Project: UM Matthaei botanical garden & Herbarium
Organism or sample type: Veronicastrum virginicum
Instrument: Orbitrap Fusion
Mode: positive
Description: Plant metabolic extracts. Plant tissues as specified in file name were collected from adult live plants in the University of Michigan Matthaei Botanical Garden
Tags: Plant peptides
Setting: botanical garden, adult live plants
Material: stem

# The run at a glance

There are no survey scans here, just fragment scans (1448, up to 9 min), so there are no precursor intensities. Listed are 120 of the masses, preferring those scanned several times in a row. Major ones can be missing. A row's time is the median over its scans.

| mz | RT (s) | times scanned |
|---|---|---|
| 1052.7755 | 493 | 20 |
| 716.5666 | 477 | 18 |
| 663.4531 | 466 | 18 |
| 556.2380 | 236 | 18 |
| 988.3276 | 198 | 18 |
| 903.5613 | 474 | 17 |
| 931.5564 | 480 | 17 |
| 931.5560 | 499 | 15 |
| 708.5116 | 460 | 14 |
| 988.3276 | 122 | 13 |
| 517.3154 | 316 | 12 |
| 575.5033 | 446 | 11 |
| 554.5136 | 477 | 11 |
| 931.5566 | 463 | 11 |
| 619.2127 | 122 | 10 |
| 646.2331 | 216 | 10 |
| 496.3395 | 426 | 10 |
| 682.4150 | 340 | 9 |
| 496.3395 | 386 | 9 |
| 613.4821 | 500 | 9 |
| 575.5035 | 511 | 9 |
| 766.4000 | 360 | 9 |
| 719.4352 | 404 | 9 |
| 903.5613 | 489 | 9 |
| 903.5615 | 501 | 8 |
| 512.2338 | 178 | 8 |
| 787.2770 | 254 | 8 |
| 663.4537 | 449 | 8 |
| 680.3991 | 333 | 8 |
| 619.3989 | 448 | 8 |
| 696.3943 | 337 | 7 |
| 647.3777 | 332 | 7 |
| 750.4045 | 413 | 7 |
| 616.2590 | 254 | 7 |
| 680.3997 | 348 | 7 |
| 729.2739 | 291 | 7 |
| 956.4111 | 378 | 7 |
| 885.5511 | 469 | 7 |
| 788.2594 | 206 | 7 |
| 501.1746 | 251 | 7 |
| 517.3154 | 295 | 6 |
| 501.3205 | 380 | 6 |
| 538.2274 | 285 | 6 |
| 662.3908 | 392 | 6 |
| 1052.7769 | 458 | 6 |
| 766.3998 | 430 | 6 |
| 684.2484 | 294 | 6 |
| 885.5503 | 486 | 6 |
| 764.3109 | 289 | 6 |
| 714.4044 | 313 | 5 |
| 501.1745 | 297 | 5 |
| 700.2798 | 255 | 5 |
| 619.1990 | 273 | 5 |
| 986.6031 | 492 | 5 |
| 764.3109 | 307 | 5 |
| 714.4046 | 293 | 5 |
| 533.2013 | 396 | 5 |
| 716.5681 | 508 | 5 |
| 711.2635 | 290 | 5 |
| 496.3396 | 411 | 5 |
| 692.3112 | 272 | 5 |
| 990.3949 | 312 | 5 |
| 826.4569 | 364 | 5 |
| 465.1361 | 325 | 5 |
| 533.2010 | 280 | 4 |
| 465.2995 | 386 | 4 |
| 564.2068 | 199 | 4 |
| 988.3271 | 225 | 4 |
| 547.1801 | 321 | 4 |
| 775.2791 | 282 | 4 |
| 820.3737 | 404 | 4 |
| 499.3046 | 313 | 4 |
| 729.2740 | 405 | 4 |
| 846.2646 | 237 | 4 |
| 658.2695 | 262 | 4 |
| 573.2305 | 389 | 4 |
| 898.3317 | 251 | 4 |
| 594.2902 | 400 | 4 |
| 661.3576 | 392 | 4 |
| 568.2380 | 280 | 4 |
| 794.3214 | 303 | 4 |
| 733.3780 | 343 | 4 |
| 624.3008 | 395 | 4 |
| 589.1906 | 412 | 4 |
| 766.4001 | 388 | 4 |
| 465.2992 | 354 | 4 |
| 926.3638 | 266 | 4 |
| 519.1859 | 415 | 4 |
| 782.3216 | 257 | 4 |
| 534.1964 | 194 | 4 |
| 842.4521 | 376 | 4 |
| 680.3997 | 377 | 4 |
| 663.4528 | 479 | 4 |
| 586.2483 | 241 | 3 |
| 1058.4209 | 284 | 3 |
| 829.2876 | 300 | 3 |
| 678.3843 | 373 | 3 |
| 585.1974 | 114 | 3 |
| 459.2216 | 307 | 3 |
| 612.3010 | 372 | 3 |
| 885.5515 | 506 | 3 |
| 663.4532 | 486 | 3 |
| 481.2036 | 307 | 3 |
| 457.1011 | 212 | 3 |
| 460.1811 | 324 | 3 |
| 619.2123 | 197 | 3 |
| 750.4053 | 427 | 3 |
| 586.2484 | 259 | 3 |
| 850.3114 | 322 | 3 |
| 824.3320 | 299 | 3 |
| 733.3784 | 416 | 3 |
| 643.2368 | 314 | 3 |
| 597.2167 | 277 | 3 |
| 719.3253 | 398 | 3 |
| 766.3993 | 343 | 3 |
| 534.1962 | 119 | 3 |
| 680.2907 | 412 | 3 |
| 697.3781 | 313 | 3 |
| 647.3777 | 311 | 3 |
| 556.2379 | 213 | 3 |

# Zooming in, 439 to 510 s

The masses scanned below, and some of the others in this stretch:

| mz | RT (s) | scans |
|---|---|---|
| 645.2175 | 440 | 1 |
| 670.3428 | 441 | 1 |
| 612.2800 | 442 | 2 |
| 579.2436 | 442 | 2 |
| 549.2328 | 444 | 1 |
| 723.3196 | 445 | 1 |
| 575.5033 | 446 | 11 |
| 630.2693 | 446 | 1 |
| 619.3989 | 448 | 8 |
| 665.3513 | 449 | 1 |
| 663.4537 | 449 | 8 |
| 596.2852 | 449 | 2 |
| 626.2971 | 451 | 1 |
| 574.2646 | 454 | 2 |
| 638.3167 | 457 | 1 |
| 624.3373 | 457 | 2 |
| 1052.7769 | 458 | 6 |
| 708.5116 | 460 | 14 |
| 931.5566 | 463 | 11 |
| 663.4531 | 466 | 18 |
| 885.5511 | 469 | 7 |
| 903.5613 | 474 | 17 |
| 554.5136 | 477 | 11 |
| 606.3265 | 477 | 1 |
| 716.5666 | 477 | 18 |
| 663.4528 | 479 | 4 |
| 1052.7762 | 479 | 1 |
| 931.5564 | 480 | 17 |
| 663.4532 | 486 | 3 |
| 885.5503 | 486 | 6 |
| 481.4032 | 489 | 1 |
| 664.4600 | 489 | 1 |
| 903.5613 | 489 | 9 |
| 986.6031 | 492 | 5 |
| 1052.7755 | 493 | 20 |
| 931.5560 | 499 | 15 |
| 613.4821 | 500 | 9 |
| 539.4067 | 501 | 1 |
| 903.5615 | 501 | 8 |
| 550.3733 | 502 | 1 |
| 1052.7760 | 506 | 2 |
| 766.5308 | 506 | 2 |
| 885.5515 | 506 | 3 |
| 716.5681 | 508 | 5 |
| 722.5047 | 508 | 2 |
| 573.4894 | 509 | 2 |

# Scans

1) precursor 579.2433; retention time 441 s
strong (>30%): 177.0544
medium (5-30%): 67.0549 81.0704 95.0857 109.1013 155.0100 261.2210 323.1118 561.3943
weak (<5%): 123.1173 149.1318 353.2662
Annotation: Formula candidates: C29H39O12+, score 0.53. The first would be C29H38O12 as [M+H]+. Assuming C29H39O12+: peaks explained: 323.1118 C16H19O7+, 261.2210 C18H29O+, 177.0544 C10H9O3+, 149.1318 C11H17+, 123.1173 C9H15+, 109.1013 C8H13+, 95.0857 C7H11+, 81.0704 C6H9+, 67.0549 C5H7+.

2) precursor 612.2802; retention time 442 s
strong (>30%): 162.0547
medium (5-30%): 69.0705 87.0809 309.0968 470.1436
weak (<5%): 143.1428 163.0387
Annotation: Formula candidates: C33H42NO10+, score 0.60. Assuming C33H42NO10+: assigned ions: 470.1436 C24H24NO9+, 309.0968 C15H17O7+, 163.0387 C9H7O3+, 162.0547 C9H8NO2+, 143.1428 C9H19O+, 87.0809 C5H11O+, 69.0705 C5H9+.

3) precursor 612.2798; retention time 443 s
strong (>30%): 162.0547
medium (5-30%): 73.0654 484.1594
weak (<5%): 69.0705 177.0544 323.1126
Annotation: Formula candidates: C33H42NO10+, score 0.59. Assuming C33H42NO10+: assigned product ions: 484.1594 C25H26NO9+, 323.1126 C16H19O7+, 177.0544 C10H9O3+, 162.0547 C9H8NO2+, 73.0654 C4H9O+, 69.0705 C5H9+.

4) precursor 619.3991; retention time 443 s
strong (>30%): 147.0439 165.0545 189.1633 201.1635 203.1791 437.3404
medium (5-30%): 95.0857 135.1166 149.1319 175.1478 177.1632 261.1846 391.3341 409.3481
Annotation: Tentatively 3-O-cis-Coumaroylmaslinic acid, CC1(C)CCC2(C(=O)O)CCC3(C)C(=CCC4C5(C)CC(O)C(OC(=O)C=Cc6ccc(O)cc6)C(C)(C)C5CCC43C)C2C1 or a related isomer (C39H54O6, [M+H]+). (p = 0.52). Class: Prenol lipids.
Peaks:
m/z 437.3404 C30H45O2+
m/z 409.3481 C29H45O+
m/z 261.1846 C17H25O2+
m/z 203.1791 C15H23+
m/z 201.1635 C15H21+
m/z 189.1633 C14H21+
m/z 177.1632 C13H21+
m/z 175.1478 C13H19+
m/z 165.0545 C9H9O3+
m/z 149.1319 C11H17+
m/z 147.0439 C9H7O2+
m/z 135.1166 C10H15+
m/z 95.0857 C7H11+
Possible structures for C39H54O6 [M+H]+ (probability):
3-O-cis-Coumaroylmaslinic acid, CC1(C)CCC2(C(=O)O)CCC3(C)C(=CCC4C5(C)CC(O)C(OC(=O)C=Cc6ccc(O)cc6)C(C)(C)C5CCC43C)C2C1, p=0.17
CC1CCC2(C(=O)O)CCC3(C)C(=CCC4C5(C)CC(O)C(OC(=O)C=Cc6ccc(O)cc6)C(C)(C)C5CCC43C)C2C1C, p=0.09
something else, p=0.74

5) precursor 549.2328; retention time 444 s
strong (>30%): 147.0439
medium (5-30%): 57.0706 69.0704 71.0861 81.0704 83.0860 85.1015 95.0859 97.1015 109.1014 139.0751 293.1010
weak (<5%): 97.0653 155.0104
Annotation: Best ion formula, uncertain: C28H37O11+. (p = 0.82).
Peaks:
m/z 293.1010 C15H17O6+
m/z 147.0439 C9H7O2+
m/z 139.0751 C8H11O2+
m/z 109.1014 C8H13+
m/z 97.1015 C7H13+
m/z 97.0653 C6H9O+
m/z 95.0859 C7H11+
m/z 85.1015 C6H13+
m/z 83.0860 C6H11+
m/z 81.0704 C6H9+
m/z 71.0861 C5H11+
m/z 69.0704 C5H9+
m/z 57.0706 C4H9+

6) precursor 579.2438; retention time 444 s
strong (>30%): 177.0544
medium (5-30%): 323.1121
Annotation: Formula candidates: C29H39O12+, score 0.83. Assuming C29H39O12+: assigned product ions: 323.1121 C16H19O7+, 177.0544 C10H9O3+.

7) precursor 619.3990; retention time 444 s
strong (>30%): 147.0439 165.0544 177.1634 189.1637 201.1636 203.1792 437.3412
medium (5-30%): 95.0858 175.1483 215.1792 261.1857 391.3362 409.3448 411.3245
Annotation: Tentatively 3-O-cis-Coumaroylmaslinic acid, CC1(C)CCC2(C(=O)O)CCC3(C)C(=CCC4C5(C)CC(O)C(OC(=O)C=Cc6ccc(O)cc6)C(C)(C)C5CCC43C)C2C1 or a related isomer (C39H54O6, [M+H]+). (p = 0.52). Class: Prenol lipids.
Peaks:
m/z 437.3412 C30H45O2+
m/z 411.3245 C28H43O2+
m/z 409.3448 C29H45O+
m/z 391.3362 C29H43+
m/z 261.1857 C17H25O2+
m/z 215.1792 C16H23+
m/z 203.1792 C15H23+
m/z 201.1636 C15H21+
m/z 189.1637 C14H21+
m/z 177.1634 C13H21+
m/z 175.1483 C13H19+
m/z 165.0544 C9H9O3+
m/z 147.0439 C9H7O2+
m/z 95.0858 C7H11+
Possible structures for C39H54O6 [M+H]+ (probability):
3-O-cis-Coumaroylmaslinic acid, CC1(C)CCC2(C(=O)O)CCC3(C)C(=CCC4C5(C)CC(O)C(OC(=O)C=Cc6ccc(O)cc6)C(C)(C)C5CCC43C)C2C1, p=0.17
CC1CCC2(C(=O)O)CCC3(C)C(=CCC4C5(C)CC(O)C(OC(=O)C=Cc6ccc(O)cc6)C(C)(C)C5CCC43C)C2C1C, p=0.09
something else, p=0.74

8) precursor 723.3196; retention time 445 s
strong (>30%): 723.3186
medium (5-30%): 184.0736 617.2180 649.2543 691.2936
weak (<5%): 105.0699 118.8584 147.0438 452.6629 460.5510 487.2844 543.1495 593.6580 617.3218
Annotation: Precursor loses CH4O to 691.2936. By mass alone: 105.0699 C8H9+.

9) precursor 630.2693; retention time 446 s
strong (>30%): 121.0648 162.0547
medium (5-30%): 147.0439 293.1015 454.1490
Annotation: Formula candidates: C36H40NO9+, score 0.45; C34H41NNaO9+, score 0.10.

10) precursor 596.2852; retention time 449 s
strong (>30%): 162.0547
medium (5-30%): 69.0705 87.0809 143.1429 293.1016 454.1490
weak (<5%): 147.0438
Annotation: Formula candidates: C33H42NO9+, score 0.60. Assuming C33H42NO9+: peaks explained: 454.1490 C24H24NO8+, 293.1016 C15H17O6+, 162.0547 C9H8NO2+, 147.0438 C9H7O2+, 143.1429 C9H19O+, 87.0809 C5H11O+, 69.0705 C5H9+.

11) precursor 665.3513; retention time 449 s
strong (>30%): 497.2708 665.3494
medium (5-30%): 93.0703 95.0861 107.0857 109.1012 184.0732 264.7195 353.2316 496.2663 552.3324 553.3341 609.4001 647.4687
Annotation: Best ion formula, uncertain: C33H54NaO12+. This scan alone may not settle the call. (p = 0.70).
Peaks:
m/z 665.3494 C33H54NaO12+ (precursor)
m/z 553.3341 C28H50NaO9+
m/z 552.3324 C30H48O9+•
m/z 497.2708 C24H42NaO9+
m/z 109.1012 C8H13+
m/z 107.0857 C8H11+
m/z 95.0861 C7H11+
m/z 93.0703 C7H9+

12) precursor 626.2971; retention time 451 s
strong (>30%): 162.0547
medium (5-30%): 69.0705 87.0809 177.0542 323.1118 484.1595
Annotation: By mass alone: 87.0809 C5H11O+, 69.0705 C5H9+. Formula candidates: C34H44NO10+, score 0.44.

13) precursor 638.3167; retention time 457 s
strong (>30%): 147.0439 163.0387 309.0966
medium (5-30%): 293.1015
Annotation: Best ion formula, uncertain: C32H48NO12+. (p = 0.63).
Peaks:
m/z 309.0966 C15H17O7+
m/z 293.1015 C15H17O6+
m/z 163.0387 C9H7O3+
m/z 147.0439 C9H7O2+

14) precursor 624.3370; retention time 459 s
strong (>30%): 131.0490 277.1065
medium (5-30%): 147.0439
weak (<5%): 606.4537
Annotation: Ion C32H50NO11+, likely [M+NH4]+ of C32H46O11; structure open. (p = 0.86).
Peaks:
m/z 277.1065 C15H17O5+
m/z 147.0439 C9H7O2+
m/z 131.0490 C9H7O+

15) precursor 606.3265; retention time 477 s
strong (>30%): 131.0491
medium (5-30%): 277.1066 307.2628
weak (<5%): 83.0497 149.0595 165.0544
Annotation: Formula candidates: C32H48NO10+, score 0.61. The first would be C32H44O10 as [M+NH4]+. Assuming C32H48NO10+: fragments: 307.2628 C20H35O2+, 277.1066 C15H17O5+, 165.0544 C9H9O3+, 149.0595 C9H9O2+, 131.0491 C9H7O+, 83.0497 C5H7O+.

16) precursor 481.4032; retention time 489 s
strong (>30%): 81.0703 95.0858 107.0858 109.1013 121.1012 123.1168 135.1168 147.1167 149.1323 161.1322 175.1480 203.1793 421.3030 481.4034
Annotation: Composition C33H53O2+; not identified further. (p = 0.98). Class: Prenol lipids.
Peaks:
m/z 481.4034 C33H53O2+ (precursor)
m/z 203.1793 C15H23+
m/z 175.1480 C13H19+
m/z 161.1322 C12H17+
m/z 149.1323 C11H17+
m/z 147.1167 C11H15+
m/z 135.1168 C10H15+
m/z 123.1168 C9H15+
m/z 121.1012 C9H13+
m/z 109.1013 C8H13+
m/z 107.0858 C8H11+
m/z 95.0858 C7H11+
m/z 81.0703 C6H9+

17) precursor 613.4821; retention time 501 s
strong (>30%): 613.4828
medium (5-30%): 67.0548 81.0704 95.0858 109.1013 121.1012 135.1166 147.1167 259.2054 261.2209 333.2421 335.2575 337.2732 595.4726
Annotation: Composition C39H65O5+; not identified further. (p = 1.00). Class: Glycerolipids.
Peaks:
m/z 613.4828 C39H65O5+ (precursor)
m/z 595.4726 C39H63O4+ (H2O lost)
m/z 337.2732 C21H37O3+
m/z 335.2575 C21H35O3+
m/z 333.2421 C21H33O3+
m/z 261.2209 C18H29O+
m/z 259.2054 C18H27O+
m/z 147.1167 C11H15+
m/z 135.1166 C10H15+
m/z 121.1012 C9H13+
m/z 109.1013 C8H13+
m/z 95.0858 C7H11+
m/z 81.0704 C6H9+
m/z 67.0548 C5H7+

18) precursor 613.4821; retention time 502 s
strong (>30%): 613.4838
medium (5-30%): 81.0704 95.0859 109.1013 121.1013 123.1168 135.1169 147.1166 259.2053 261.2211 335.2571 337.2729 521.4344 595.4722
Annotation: Composition C39H65O5+; not identified further. (p = 1.00). Class: Glycerolipids.
Peaks:
m/z 613.4838 C39H65O5+ (precursor)
m/z 595.4722 C39H63O4+ (H2O lost)
m/z 521.4344 C36H57O2+ (C3H8O3 lost)
m/z 337.2729 C21H37O3+
m/z 335.2571 C21H35O3+
m/z 261.2211 C18H29O+
m/z 259.2053 C18H27O+
m/z 147.1166 C11H15+
m/z 135.1169 C10H15+
m/z 123.1168 C9H15+
m/z 121.1013 C9H13+
m/z 109.1013 C8H13+
m/z 95.0859 C7H11+
m/z 81.0704 C6H9+

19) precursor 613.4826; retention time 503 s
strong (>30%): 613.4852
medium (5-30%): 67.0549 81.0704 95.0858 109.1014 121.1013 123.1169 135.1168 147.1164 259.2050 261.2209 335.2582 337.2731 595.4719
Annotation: Composition C39H65O5+; not identified further. (p = 1.00). Class: Glycerolipids.
Peaks:
m/z 613.4852 C39H65O5+ (precursor)
m/z 595.4719 C39H63O4+ (H2O lost)
m/z 337.2731 C21H37O3+
m/z 335.2582 C21H35O3+
m/z 261.2209 C18H29O+
m/z 259.2050 C18H27O+
m/z 147.1164 C11H15+
m/z 135.1168 C10H15+
m/z 123.1169 C9H15+
m/z 121.1013 C9H13+
m/z 109.1014 C8H13+
m/z 95.0858 C7H11+
m/z 81.0704 C6H9+
m/z 67.0549 C5H7+

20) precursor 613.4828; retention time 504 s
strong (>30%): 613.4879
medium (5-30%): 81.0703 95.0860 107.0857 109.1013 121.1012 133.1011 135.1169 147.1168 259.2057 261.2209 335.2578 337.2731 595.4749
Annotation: C39H64O5, [M+H]+: DG 36:6 or an isomer (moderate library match). (diacylglycerol).
Peaks:
m/z 613.4879 C39H65O5+ (precursor)
m/z 335.2578 C21H35O3+
m/z 261.2209 C18H29O+
m/z 259.2057 C18H27O+
m/z 147.1168 C11H15+
m/z 135.1169 C10H15+
m/z 133.1011 C10H13+
m/z 121.1012 C9H13+
m/z 109.1013 C8H13+
m/z 107.0857 C8H11+
m/z 95.0860 C7H11+
m/z 81.0703 C6H9+

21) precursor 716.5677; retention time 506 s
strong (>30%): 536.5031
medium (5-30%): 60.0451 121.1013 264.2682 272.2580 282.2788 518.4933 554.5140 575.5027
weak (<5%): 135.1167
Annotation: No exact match. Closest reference: HexCer 34:0;O4 ([M+H]+ 734.5777), shifted by -18.0106 (-H2O). Ion formula C40H78NO9+. The formula is firmer than the structure.
Peaks:
m/z 554.5140 C34H68NO4+
m/z 536.5031 C34H66NO3+
m/z 518.4933 C34H64NO2+
m/z 282.2788 C18H36NO+
m/z 272.2580 C16H34NO2+
m/z 264.2682 C18H34N+

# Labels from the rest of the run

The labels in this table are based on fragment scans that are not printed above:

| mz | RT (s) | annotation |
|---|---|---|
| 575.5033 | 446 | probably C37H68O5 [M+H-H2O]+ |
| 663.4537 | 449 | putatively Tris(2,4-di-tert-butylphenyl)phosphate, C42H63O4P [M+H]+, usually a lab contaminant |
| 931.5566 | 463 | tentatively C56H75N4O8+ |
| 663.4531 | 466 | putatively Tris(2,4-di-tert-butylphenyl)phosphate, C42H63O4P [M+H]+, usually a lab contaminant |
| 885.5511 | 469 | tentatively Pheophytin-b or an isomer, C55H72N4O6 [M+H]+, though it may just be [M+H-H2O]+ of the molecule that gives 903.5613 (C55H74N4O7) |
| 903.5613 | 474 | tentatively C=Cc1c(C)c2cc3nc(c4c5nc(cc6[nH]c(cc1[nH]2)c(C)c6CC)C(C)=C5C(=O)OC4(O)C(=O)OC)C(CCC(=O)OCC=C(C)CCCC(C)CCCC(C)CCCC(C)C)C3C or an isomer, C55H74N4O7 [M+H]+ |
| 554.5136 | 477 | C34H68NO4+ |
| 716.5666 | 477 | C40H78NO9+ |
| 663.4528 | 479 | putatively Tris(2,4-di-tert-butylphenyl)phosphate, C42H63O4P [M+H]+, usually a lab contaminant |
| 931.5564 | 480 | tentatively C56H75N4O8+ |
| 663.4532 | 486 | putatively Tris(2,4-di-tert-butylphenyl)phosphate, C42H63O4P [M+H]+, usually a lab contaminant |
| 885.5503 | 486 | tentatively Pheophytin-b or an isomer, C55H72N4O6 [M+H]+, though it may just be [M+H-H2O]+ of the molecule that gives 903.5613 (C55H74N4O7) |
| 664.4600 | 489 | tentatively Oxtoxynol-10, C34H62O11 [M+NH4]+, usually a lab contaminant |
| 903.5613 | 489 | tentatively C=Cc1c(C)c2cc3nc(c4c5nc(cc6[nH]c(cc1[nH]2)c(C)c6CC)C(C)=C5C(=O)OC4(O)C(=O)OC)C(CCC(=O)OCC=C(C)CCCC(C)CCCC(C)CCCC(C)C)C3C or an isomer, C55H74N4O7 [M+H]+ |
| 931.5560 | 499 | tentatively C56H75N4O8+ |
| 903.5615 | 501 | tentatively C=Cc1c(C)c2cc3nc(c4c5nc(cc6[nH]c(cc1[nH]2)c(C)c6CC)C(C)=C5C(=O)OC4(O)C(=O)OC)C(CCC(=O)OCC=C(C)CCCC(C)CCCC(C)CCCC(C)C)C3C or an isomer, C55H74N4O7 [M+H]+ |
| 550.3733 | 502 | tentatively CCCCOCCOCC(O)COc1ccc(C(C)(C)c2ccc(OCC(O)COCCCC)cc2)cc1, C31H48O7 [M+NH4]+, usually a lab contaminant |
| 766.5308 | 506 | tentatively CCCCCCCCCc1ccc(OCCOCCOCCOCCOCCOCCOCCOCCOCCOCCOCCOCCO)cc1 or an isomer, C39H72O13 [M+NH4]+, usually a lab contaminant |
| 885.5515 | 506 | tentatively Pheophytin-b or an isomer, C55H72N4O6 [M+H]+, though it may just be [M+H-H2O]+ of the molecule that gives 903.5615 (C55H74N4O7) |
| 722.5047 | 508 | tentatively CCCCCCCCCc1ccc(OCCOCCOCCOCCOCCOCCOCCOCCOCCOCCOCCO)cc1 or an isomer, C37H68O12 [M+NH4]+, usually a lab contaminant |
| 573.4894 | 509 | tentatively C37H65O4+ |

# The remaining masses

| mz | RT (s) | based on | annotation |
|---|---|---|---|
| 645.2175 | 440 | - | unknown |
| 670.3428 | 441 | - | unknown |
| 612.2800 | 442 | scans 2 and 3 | unknown |
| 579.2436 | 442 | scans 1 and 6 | unknown |
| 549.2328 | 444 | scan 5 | tentatively C28H37O11+ |
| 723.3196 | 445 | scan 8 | unknown |
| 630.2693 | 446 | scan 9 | unknown |
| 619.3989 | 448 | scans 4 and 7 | tentatively 3-O-cis-Coumaroylmaslinic acid or an isomer, C39H54O6 [M+H]+ |
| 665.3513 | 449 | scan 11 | tentatively C33H54NaO12+ |
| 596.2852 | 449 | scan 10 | unknown |
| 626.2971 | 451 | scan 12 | unknown |
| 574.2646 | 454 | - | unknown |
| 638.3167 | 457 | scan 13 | tentatively C32H48NO12+ |
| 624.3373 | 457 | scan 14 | probably C32H46O11 [M+NH4]+ |
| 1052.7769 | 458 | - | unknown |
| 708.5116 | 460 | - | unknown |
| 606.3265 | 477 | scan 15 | unknown |
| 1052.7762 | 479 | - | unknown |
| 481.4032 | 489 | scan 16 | C33H53O2+ |
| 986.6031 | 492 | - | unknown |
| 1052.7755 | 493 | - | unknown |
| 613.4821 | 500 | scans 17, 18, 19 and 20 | tentatively DG 36:6 or an isomer, C39H64O5 [M+H]+ |
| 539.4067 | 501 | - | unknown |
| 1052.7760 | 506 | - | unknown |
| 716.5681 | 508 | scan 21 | C40H78NO9+ |